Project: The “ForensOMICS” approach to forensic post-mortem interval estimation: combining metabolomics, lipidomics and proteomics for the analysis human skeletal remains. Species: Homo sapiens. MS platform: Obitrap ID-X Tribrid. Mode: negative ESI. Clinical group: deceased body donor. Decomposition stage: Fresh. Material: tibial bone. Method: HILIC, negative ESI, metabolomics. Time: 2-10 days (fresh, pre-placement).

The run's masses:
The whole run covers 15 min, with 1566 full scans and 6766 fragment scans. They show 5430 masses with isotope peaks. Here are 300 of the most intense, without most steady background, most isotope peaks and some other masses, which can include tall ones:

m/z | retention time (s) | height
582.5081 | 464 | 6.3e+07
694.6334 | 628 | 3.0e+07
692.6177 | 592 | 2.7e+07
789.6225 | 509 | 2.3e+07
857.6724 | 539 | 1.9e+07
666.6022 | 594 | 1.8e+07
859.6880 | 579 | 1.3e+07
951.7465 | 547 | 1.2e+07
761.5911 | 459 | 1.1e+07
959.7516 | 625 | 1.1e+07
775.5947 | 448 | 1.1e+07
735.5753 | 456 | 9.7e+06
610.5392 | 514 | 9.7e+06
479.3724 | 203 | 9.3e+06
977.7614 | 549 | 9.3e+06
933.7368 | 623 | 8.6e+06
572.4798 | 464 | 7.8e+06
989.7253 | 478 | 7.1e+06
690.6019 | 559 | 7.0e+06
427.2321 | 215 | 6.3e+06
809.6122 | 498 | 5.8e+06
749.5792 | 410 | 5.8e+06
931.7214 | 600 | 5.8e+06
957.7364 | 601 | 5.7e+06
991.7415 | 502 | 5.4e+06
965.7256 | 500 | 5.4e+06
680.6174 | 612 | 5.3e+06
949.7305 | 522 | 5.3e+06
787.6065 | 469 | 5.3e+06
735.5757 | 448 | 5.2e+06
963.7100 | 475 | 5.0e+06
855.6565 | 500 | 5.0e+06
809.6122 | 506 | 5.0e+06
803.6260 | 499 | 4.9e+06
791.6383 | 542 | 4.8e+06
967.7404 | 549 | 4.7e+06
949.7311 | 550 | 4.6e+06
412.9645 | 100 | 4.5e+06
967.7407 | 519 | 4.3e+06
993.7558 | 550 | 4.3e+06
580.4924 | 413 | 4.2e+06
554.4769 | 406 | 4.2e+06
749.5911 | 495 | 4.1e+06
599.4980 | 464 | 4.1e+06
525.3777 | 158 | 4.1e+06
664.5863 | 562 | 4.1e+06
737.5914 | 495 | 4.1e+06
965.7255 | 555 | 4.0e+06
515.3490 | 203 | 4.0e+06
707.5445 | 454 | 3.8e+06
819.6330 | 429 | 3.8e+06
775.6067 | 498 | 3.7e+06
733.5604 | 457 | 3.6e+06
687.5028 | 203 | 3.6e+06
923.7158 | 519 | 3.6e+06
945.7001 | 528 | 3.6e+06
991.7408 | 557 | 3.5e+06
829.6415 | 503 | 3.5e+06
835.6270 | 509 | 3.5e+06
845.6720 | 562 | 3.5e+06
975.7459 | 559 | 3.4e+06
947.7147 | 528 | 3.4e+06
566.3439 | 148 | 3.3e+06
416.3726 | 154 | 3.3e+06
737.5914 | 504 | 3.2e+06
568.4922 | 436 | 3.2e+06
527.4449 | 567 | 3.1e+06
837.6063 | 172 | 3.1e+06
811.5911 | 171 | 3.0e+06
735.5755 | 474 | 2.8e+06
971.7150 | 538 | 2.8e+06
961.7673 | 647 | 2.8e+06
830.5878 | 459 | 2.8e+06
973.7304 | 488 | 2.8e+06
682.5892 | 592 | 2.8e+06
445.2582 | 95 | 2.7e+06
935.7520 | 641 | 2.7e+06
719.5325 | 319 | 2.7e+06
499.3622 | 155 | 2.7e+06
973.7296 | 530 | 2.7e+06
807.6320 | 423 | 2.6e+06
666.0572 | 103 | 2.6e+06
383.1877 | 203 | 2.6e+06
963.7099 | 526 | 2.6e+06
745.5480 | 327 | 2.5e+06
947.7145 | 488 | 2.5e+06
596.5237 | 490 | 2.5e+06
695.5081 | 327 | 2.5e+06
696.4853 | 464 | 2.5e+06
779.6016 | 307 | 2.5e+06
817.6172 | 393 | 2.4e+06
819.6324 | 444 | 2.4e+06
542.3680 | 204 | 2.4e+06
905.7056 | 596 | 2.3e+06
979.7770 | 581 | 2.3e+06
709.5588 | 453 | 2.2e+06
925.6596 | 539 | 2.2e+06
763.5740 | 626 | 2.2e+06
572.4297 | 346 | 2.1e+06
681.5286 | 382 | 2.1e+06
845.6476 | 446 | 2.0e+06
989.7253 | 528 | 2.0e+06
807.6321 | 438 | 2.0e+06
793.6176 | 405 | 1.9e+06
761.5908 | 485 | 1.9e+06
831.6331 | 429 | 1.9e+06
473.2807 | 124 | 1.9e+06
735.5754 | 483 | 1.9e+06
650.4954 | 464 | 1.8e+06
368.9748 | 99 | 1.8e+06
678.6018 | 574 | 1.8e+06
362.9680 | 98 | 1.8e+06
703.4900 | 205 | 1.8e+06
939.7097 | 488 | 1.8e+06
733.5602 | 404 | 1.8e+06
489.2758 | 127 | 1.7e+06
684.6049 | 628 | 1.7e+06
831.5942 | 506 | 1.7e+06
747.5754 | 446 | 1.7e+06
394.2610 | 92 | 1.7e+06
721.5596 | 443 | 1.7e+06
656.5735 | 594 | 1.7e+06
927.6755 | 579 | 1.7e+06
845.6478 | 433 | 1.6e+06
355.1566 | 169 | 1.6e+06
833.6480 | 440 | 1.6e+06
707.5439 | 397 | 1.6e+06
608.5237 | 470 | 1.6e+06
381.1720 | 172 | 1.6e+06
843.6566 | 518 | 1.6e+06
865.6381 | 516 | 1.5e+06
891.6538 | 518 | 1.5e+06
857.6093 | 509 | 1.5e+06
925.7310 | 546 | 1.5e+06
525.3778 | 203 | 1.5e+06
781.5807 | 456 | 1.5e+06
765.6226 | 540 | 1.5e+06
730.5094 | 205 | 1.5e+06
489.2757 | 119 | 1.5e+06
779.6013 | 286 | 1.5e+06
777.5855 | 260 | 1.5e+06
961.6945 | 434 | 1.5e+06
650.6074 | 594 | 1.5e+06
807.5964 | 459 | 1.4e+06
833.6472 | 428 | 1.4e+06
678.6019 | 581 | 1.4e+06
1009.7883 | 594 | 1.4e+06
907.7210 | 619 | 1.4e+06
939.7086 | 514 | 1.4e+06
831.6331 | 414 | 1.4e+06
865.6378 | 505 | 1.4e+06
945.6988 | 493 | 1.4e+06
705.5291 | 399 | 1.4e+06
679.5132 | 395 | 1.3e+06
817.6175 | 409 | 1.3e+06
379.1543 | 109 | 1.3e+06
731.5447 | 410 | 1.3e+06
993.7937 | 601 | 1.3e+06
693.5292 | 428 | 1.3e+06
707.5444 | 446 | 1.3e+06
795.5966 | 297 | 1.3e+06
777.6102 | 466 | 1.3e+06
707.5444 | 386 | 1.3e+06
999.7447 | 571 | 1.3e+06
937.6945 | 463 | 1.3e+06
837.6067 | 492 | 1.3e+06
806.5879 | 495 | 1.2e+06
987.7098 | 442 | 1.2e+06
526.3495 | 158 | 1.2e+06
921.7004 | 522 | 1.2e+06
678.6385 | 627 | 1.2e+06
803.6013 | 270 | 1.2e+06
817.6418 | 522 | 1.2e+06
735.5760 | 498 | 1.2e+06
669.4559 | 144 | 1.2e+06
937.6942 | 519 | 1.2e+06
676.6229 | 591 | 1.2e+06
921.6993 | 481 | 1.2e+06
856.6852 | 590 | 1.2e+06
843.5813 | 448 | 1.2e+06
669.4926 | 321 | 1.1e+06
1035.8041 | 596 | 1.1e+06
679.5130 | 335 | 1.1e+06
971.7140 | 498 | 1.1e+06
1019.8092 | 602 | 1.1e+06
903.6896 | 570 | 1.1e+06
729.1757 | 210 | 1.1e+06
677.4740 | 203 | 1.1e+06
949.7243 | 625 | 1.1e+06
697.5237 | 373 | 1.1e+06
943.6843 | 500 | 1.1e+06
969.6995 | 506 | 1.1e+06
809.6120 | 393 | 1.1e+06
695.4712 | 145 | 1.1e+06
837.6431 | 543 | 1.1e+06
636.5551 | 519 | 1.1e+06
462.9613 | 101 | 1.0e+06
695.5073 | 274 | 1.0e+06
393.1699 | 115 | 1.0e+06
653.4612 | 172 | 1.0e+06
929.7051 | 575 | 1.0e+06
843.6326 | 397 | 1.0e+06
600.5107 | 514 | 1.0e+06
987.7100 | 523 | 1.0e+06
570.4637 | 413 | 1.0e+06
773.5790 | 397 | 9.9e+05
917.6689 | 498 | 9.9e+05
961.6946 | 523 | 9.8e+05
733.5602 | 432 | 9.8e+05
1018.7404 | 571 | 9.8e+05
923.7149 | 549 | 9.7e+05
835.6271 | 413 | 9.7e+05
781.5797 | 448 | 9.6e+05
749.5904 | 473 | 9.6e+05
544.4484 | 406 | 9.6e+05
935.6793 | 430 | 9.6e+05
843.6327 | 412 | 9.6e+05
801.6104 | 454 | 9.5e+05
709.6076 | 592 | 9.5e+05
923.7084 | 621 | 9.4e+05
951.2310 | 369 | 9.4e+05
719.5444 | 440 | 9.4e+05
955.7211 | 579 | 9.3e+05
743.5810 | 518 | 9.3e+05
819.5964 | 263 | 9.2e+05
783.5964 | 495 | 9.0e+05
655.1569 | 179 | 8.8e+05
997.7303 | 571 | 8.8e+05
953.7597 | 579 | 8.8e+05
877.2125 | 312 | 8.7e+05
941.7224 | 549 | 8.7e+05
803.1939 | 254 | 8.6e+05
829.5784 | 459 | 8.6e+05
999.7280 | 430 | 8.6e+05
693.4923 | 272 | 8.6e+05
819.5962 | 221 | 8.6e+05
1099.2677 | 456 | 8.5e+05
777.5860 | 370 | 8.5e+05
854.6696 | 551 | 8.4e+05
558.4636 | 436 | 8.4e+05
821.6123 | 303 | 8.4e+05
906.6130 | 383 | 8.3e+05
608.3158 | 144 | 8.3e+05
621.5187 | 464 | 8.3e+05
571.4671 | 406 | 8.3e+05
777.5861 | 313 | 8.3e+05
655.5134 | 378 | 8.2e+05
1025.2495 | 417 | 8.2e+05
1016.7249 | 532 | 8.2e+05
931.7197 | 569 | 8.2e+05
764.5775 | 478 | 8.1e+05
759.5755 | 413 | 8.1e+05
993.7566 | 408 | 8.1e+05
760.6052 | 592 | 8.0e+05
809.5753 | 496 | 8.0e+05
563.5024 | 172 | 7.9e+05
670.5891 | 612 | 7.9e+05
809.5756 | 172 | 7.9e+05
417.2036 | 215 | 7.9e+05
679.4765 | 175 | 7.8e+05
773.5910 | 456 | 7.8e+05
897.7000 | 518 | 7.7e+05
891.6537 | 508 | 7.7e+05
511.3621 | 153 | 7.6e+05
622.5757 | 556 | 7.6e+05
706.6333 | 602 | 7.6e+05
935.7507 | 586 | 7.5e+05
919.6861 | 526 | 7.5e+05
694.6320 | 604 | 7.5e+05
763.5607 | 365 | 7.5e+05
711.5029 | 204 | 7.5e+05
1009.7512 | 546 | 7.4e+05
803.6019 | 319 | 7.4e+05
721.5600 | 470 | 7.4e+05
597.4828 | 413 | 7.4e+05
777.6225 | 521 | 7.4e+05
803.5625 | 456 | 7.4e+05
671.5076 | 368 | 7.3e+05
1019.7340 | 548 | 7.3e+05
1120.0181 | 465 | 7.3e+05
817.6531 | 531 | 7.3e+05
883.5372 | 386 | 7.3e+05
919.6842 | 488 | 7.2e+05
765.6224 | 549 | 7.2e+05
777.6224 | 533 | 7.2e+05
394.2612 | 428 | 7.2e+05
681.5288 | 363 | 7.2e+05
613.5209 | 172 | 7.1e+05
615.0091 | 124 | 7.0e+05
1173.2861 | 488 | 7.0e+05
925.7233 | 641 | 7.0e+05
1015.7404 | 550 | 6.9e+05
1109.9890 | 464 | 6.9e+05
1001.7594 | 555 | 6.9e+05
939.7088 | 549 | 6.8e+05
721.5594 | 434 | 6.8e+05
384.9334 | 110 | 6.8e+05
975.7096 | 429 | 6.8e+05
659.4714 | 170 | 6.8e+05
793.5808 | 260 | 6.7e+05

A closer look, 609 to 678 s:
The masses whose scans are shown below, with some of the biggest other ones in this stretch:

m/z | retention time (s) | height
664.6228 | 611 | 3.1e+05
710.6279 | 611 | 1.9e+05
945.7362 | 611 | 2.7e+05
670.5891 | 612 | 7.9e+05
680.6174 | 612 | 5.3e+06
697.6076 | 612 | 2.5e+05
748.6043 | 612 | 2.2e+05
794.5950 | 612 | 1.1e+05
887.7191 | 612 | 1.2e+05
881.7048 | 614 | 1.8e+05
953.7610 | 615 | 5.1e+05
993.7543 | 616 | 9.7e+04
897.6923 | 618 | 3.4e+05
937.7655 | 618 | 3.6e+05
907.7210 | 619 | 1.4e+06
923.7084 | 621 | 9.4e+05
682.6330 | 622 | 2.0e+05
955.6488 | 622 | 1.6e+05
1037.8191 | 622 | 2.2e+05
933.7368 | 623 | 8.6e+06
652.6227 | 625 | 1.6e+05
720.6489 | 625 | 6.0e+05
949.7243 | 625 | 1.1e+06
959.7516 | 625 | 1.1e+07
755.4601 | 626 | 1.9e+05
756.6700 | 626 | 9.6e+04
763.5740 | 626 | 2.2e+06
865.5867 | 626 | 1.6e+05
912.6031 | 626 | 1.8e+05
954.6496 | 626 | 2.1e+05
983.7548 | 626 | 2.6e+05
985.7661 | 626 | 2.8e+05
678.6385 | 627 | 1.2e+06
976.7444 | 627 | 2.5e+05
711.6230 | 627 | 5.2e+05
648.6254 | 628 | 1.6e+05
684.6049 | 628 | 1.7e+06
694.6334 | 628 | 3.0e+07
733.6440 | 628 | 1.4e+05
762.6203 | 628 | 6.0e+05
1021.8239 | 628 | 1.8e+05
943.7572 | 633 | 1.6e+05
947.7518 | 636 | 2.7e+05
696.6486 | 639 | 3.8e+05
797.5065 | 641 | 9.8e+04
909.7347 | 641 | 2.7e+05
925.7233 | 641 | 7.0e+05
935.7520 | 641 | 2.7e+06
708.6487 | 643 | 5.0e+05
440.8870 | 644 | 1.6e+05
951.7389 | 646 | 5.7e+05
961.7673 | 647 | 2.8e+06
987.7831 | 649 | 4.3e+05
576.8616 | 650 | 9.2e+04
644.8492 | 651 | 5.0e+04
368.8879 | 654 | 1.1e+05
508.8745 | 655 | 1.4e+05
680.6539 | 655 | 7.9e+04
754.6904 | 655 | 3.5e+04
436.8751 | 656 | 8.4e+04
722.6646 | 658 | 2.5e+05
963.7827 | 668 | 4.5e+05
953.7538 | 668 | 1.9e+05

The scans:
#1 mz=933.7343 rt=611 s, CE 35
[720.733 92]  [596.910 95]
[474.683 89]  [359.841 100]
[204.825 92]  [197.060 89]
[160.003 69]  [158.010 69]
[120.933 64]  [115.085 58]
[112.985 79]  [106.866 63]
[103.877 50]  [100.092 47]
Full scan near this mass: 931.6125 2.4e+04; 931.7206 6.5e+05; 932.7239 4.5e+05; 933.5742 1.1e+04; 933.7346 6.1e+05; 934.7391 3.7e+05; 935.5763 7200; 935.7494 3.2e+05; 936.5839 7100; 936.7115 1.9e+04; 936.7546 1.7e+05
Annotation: Tentative composition C56H101O10-. A better scan would help confirm this. Some main peaks are unassigned, so the spectrum may be mixed.

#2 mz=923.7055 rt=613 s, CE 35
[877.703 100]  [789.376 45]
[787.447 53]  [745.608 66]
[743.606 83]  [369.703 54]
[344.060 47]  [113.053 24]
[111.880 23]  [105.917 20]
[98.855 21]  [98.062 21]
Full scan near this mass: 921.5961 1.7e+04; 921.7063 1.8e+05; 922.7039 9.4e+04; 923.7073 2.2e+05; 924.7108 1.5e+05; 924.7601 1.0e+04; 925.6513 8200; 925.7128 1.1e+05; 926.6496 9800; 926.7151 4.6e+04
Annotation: Tentative composition C61H93O6-. The selected precursor is its M+2 isotope peak.

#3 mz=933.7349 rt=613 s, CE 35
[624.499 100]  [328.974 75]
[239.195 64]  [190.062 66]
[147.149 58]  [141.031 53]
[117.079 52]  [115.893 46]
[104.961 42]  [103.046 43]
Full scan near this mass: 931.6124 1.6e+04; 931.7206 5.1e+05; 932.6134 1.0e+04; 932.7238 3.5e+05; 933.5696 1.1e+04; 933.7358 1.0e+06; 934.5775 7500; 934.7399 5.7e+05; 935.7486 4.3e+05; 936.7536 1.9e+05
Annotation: Tentative composition C56H101O10-. A better scan would help confirm this. Some main peaks are unassigned, so the spectrum may be mixed.

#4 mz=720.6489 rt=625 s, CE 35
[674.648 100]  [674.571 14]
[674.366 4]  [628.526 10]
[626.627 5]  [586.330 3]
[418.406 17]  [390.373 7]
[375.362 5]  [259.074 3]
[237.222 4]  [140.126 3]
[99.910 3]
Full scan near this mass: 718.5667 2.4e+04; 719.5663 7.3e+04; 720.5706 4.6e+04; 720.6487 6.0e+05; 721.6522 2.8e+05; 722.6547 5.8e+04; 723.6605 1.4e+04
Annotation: [M+HCOO]- of Cer 44:2;O2, C44H85NO3. Estimated probability 0.91.
Peak assignments: m/z 674.648 C44H84NO3- (CH2O2 lost); m/z 626.627 C43H80NO- (C2H6O4 lost); m/z 418.406 C28H52NO-; m/z 390.373 C26H48NO-; m/z 375.362 C26H47O-; m/z 237.222 C16H29O-

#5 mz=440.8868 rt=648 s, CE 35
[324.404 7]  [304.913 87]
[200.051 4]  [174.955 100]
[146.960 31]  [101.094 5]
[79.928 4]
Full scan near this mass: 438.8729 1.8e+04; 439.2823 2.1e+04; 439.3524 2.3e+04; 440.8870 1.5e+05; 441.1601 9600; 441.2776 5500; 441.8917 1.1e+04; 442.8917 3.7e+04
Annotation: Reads as inorganic or metal-containing ion. A better scan would help confirm this. Estimated probability 0.78.

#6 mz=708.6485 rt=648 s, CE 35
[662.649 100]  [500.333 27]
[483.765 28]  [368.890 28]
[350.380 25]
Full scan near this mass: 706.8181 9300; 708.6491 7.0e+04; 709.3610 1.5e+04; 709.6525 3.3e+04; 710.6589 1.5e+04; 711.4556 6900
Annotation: Likely the lipid Cer 43:1;O2 (C43H85NO3, [M+HCOO]-). Estimated probability 0.71.
Peak assignments: m/z 662.649 C43H84NO3- (CH2O2 lost); m/z 350.380 C24H48N-

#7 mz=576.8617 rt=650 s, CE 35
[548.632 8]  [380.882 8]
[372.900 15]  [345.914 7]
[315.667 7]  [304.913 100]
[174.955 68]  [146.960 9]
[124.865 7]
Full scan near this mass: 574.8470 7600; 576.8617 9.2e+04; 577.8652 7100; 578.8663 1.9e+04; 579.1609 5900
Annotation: Reads as inorganic or metal-containing ion. Estimated probability 0.80.

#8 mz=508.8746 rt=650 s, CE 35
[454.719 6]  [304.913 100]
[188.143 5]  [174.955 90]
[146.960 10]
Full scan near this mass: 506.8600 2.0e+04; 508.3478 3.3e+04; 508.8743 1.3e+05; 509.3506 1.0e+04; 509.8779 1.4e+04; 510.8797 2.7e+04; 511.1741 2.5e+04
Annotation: Reads as inorganic or metal-containing ion. Estimated probability 0.80.

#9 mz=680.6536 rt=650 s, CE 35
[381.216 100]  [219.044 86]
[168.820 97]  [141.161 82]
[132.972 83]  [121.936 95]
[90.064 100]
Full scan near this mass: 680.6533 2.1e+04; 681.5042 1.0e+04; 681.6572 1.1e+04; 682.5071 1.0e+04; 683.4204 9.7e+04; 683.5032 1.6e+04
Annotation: Tentative composition C43H86NO4-. Another ion of the same compound would help confirm this. Some main peaks are unassigned, so the spectrum may be mixed.

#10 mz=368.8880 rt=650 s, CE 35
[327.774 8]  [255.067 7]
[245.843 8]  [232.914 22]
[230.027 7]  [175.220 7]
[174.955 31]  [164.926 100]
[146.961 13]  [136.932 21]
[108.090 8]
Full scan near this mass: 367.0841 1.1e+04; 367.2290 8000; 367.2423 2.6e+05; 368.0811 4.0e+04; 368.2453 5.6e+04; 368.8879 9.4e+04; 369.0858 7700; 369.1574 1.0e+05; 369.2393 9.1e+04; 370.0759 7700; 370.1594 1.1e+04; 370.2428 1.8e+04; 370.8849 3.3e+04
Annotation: Reads as inorganic or metal-containing ion. Estimated probability 0.80. The spectrum may be mixed.

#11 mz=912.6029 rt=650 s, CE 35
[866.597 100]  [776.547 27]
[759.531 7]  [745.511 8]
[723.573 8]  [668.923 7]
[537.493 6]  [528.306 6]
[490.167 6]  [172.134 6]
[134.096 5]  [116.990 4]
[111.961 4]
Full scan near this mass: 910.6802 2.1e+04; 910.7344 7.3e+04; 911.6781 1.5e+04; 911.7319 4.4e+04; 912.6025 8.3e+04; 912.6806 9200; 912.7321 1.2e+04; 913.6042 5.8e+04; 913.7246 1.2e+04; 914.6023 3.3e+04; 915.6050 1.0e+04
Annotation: Tentative composition C49H87NO12P-. Another ion of the same compound would help confirm this.

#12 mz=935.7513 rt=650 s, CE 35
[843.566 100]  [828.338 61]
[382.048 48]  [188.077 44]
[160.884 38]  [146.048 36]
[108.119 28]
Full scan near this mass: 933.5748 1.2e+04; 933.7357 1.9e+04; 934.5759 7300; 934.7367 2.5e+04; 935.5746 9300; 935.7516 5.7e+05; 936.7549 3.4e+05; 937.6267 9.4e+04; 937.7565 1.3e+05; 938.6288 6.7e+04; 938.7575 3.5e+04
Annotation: Tentative composition C56H103O10-. Another ion of the same compound would help confirm this. Some main peaks are unassigned, so the spectrum may be mixed.

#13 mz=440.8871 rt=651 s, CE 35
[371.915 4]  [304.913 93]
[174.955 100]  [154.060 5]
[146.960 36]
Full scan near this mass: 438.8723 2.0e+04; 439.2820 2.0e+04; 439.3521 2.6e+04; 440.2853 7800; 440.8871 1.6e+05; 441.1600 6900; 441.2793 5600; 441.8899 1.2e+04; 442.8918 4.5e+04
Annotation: Reads as inorganic or metal-containing ion. A better scan would help confirm this. Estimated probability 0.78.

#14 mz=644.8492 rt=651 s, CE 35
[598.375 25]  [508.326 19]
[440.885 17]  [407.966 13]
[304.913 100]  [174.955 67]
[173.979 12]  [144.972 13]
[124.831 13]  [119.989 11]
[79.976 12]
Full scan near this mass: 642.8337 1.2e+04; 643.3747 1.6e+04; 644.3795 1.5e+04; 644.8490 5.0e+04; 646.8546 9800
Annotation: Reads as inorganic or metal-containing ion. Estimated probability 0.80.

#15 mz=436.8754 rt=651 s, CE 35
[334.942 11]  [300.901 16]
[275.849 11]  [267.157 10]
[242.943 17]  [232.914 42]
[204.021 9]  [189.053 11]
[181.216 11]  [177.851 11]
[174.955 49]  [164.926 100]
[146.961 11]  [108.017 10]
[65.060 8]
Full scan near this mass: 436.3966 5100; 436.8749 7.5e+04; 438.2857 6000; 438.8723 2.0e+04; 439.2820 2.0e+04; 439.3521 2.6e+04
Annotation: Reads as inorganic or metal-containing ion. Estimated probability 0.80.

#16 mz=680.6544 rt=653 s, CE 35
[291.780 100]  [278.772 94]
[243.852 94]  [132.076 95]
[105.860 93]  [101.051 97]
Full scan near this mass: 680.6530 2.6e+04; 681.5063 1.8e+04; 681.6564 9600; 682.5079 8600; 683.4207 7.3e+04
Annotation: Reads as inorganic or metal-containing ion. Estimated probability 0.65.

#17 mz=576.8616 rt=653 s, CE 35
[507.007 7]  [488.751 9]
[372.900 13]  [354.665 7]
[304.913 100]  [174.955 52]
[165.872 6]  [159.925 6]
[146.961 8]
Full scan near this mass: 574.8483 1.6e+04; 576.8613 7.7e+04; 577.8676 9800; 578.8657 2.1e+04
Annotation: Reads as inorganic or metal-containing ion. Estimated probability 0.80.

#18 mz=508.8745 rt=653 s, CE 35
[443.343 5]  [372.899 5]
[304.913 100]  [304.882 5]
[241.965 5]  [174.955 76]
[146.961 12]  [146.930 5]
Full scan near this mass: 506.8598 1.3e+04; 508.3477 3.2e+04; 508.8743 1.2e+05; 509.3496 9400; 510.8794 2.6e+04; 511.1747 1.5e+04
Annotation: Reads as inorganic or metal-containing ion. Estimated probability 0.80.

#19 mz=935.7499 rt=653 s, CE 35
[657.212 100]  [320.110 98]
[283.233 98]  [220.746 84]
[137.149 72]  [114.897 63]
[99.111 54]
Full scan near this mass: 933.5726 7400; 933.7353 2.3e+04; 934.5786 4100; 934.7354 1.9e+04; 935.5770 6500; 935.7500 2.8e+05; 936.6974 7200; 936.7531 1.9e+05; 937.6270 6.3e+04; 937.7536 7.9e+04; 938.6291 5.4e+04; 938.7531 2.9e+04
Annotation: Tentative composition C56H103O10-. Another ion of the same compound would help confirm this. Some main peaks are unassigned, so the spectrum may be mixed.

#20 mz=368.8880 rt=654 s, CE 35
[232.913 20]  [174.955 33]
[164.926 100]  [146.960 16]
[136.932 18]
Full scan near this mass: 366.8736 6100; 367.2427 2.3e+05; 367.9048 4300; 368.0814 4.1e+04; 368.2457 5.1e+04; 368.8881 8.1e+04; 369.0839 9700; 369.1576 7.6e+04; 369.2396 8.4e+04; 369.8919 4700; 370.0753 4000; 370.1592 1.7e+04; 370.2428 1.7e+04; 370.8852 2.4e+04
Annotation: Reads as inorganic or metal-containing ion. Estimated probability 0.80. The spectrum may be mixed.

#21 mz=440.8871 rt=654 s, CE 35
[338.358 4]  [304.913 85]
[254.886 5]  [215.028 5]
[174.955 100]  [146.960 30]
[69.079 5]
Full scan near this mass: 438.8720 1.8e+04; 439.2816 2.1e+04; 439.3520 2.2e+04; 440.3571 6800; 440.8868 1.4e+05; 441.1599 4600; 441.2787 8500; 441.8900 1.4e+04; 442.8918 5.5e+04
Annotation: Reads as inorganic or metal-containing ion. A better scan would help confirm this. Estimated probability 0.78.

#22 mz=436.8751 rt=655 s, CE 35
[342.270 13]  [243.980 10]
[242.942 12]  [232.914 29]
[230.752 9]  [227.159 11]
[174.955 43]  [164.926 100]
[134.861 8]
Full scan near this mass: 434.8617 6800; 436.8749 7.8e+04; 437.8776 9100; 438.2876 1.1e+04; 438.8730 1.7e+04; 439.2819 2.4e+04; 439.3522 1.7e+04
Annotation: Reads as inorganic or metal-containing ion. Estimated probability 0.80.

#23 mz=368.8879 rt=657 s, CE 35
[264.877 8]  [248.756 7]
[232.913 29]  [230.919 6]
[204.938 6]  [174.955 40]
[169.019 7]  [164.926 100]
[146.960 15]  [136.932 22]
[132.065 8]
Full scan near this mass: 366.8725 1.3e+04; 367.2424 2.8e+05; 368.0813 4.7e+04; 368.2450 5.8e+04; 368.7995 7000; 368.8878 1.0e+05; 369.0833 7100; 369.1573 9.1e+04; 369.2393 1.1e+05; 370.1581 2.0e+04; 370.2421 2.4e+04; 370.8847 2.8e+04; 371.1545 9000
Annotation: Reads as inorganic or metal-containing ion. Estimated probability 0.80. The spectrum may be mixed.

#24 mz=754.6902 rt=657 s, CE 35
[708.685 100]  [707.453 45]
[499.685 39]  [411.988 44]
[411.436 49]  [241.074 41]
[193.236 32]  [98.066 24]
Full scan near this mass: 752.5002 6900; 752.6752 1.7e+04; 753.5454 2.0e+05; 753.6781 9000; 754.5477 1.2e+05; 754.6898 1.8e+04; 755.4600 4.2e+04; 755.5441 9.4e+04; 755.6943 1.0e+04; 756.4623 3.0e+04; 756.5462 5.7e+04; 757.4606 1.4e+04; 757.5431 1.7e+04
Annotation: Tentative composition C46H92NO6-. Some main peaks are unassigned, so the spectrum may be mixed. The spectrum may be mixed.

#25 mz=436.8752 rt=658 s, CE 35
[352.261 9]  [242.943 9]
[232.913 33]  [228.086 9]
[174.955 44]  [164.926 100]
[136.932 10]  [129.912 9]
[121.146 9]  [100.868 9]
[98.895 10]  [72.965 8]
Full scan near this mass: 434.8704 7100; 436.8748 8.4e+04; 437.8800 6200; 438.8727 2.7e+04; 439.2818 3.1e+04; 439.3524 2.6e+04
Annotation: Reads as inorganic or metal-containing ion. Estimated probability 0.80.

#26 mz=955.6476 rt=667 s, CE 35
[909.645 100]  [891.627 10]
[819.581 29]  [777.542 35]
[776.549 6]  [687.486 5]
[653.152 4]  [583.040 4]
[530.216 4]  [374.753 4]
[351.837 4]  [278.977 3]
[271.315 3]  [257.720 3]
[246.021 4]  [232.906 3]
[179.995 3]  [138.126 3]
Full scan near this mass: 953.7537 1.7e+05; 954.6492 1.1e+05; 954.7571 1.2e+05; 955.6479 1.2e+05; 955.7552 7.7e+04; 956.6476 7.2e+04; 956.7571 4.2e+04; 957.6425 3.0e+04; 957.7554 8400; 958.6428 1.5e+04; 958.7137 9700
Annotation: Precursor loses CH2O2 to 909.645, CH2O2 + H2O to 891.627.

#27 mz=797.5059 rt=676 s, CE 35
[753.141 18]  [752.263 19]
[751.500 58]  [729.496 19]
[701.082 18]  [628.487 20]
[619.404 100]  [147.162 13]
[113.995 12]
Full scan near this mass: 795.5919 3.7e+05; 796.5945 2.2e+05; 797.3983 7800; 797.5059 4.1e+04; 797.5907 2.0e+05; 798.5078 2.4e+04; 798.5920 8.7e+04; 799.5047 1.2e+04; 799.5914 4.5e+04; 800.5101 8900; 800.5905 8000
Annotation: Precursor loses CH2O2 to 751.500. The spectrum may be mixed.

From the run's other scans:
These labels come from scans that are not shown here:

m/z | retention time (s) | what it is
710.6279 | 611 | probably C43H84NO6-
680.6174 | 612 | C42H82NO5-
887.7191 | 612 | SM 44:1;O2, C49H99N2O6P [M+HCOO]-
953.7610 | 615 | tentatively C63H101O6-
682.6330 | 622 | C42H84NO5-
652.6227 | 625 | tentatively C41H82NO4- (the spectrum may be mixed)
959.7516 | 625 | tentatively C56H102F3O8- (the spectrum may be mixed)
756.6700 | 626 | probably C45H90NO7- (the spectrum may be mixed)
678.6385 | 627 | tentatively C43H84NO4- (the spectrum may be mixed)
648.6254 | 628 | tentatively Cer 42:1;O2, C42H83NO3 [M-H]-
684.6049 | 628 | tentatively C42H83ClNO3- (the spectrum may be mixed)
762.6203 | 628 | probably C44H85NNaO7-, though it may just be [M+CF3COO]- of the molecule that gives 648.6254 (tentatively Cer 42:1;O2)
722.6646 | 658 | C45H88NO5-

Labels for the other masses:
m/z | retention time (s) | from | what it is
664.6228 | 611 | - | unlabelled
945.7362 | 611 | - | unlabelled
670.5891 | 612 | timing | probably [M+Cl]- of the molecule that gives 680.6174 (C41H81NO3)
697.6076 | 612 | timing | probably [M+NO3]- of the molecule that gives 680.6174 (C41H81NO3)
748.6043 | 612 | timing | probably [M+HCOO+HCOONa]- of the molecule that gives 680.6174 (C41H81NO3)
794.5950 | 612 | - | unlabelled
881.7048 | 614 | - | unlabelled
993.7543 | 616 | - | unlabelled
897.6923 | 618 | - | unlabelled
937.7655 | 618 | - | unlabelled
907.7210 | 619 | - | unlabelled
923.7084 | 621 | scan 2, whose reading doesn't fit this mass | unlabelled
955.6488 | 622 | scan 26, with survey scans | probably an isotope peak of 954.6496
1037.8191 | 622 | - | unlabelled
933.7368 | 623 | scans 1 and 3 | tentatively C56H101O10- (the spectrum may be mixed)
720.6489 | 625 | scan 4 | Cer 44:2;O2, C44H85NO3 [M+HCOO]-
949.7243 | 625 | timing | probably [M+Cl]- of the molecule that gives 959.7516 (tentatively C55H101F3O6)
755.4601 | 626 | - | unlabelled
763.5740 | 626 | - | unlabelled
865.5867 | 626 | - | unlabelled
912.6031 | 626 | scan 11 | tentatively C49H87NO12P-
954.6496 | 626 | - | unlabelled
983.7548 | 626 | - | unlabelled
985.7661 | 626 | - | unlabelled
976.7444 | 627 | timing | probably [M+NO3]- of the molecule that gives 959.7516 (tentatively C55H101F3O6)
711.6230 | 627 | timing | probably [M+NO3]- of the molecule that gives 648.6254 (tentatively Cer 42:1;O2)
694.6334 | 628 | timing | probably [M+HCOO]- of the molecule that gives 648.6254 (tentatively Cer 42:1;O2)
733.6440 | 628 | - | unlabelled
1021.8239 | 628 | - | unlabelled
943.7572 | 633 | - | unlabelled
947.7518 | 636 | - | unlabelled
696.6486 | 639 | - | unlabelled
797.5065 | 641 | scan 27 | unlabelled
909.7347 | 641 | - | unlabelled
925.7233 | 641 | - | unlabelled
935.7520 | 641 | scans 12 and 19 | tentatively C56H103O10- (the spectrum may be mixed)
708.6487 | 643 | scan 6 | likely Cer 43:1;O2, C43H85NO3 [M+HCOO]-
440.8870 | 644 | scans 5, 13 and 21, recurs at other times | probably an inorganic or metal-containing ion (perhaps background, or a peak's tail)
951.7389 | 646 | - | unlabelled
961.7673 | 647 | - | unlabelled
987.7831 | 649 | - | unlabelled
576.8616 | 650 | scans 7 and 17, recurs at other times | probably an inorganic or metal-containing ion (perhaps background, or a peak's tail)
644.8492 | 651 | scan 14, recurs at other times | probably an inorganic or metal-containing ion (perhaps background, or a peak's tail)
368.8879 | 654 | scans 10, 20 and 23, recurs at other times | probably an inorganic or metal-containing ion (perhaps background, or a peak's tail)
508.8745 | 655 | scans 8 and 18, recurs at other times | probably an inorganic or metal-containing ion (perhaps background, or a peak's tail)
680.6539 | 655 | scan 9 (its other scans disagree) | tentatively C43H86NO4- (the spectrum may be mixed)
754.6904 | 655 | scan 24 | tentatively C46H92NO6- (the spectrum may be mixed)
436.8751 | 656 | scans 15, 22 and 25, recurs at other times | probably an inorganic or metal-containing ion (perhaps background, or a peak's tail)
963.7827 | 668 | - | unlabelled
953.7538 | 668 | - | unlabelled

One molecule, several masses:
- At 612 s, 4 masses probably come from one molecule, C41H81NO3: 680.6174 [M+HCOO]-, 670.5891 [M+Cl]-, 697.6076 [M+NO3]- and 748.6043 [M+HCOO+HCOONa]-.
- At 625 s, 3 masses probably come from one molecule, C55H101F3O6: 959.7516 [M+HCOO]-, 949.7243 [M+Cl]- and 976.7444 [M+NO3]-.
- At 628 s, 3 masses probably come from one molecule, tentatively Cer 42:1;O2 (C42H83NO3): 648.6254 [M-H]-, 694.6334 [M+HCOO]- and 711.6230 [M+NO3]-.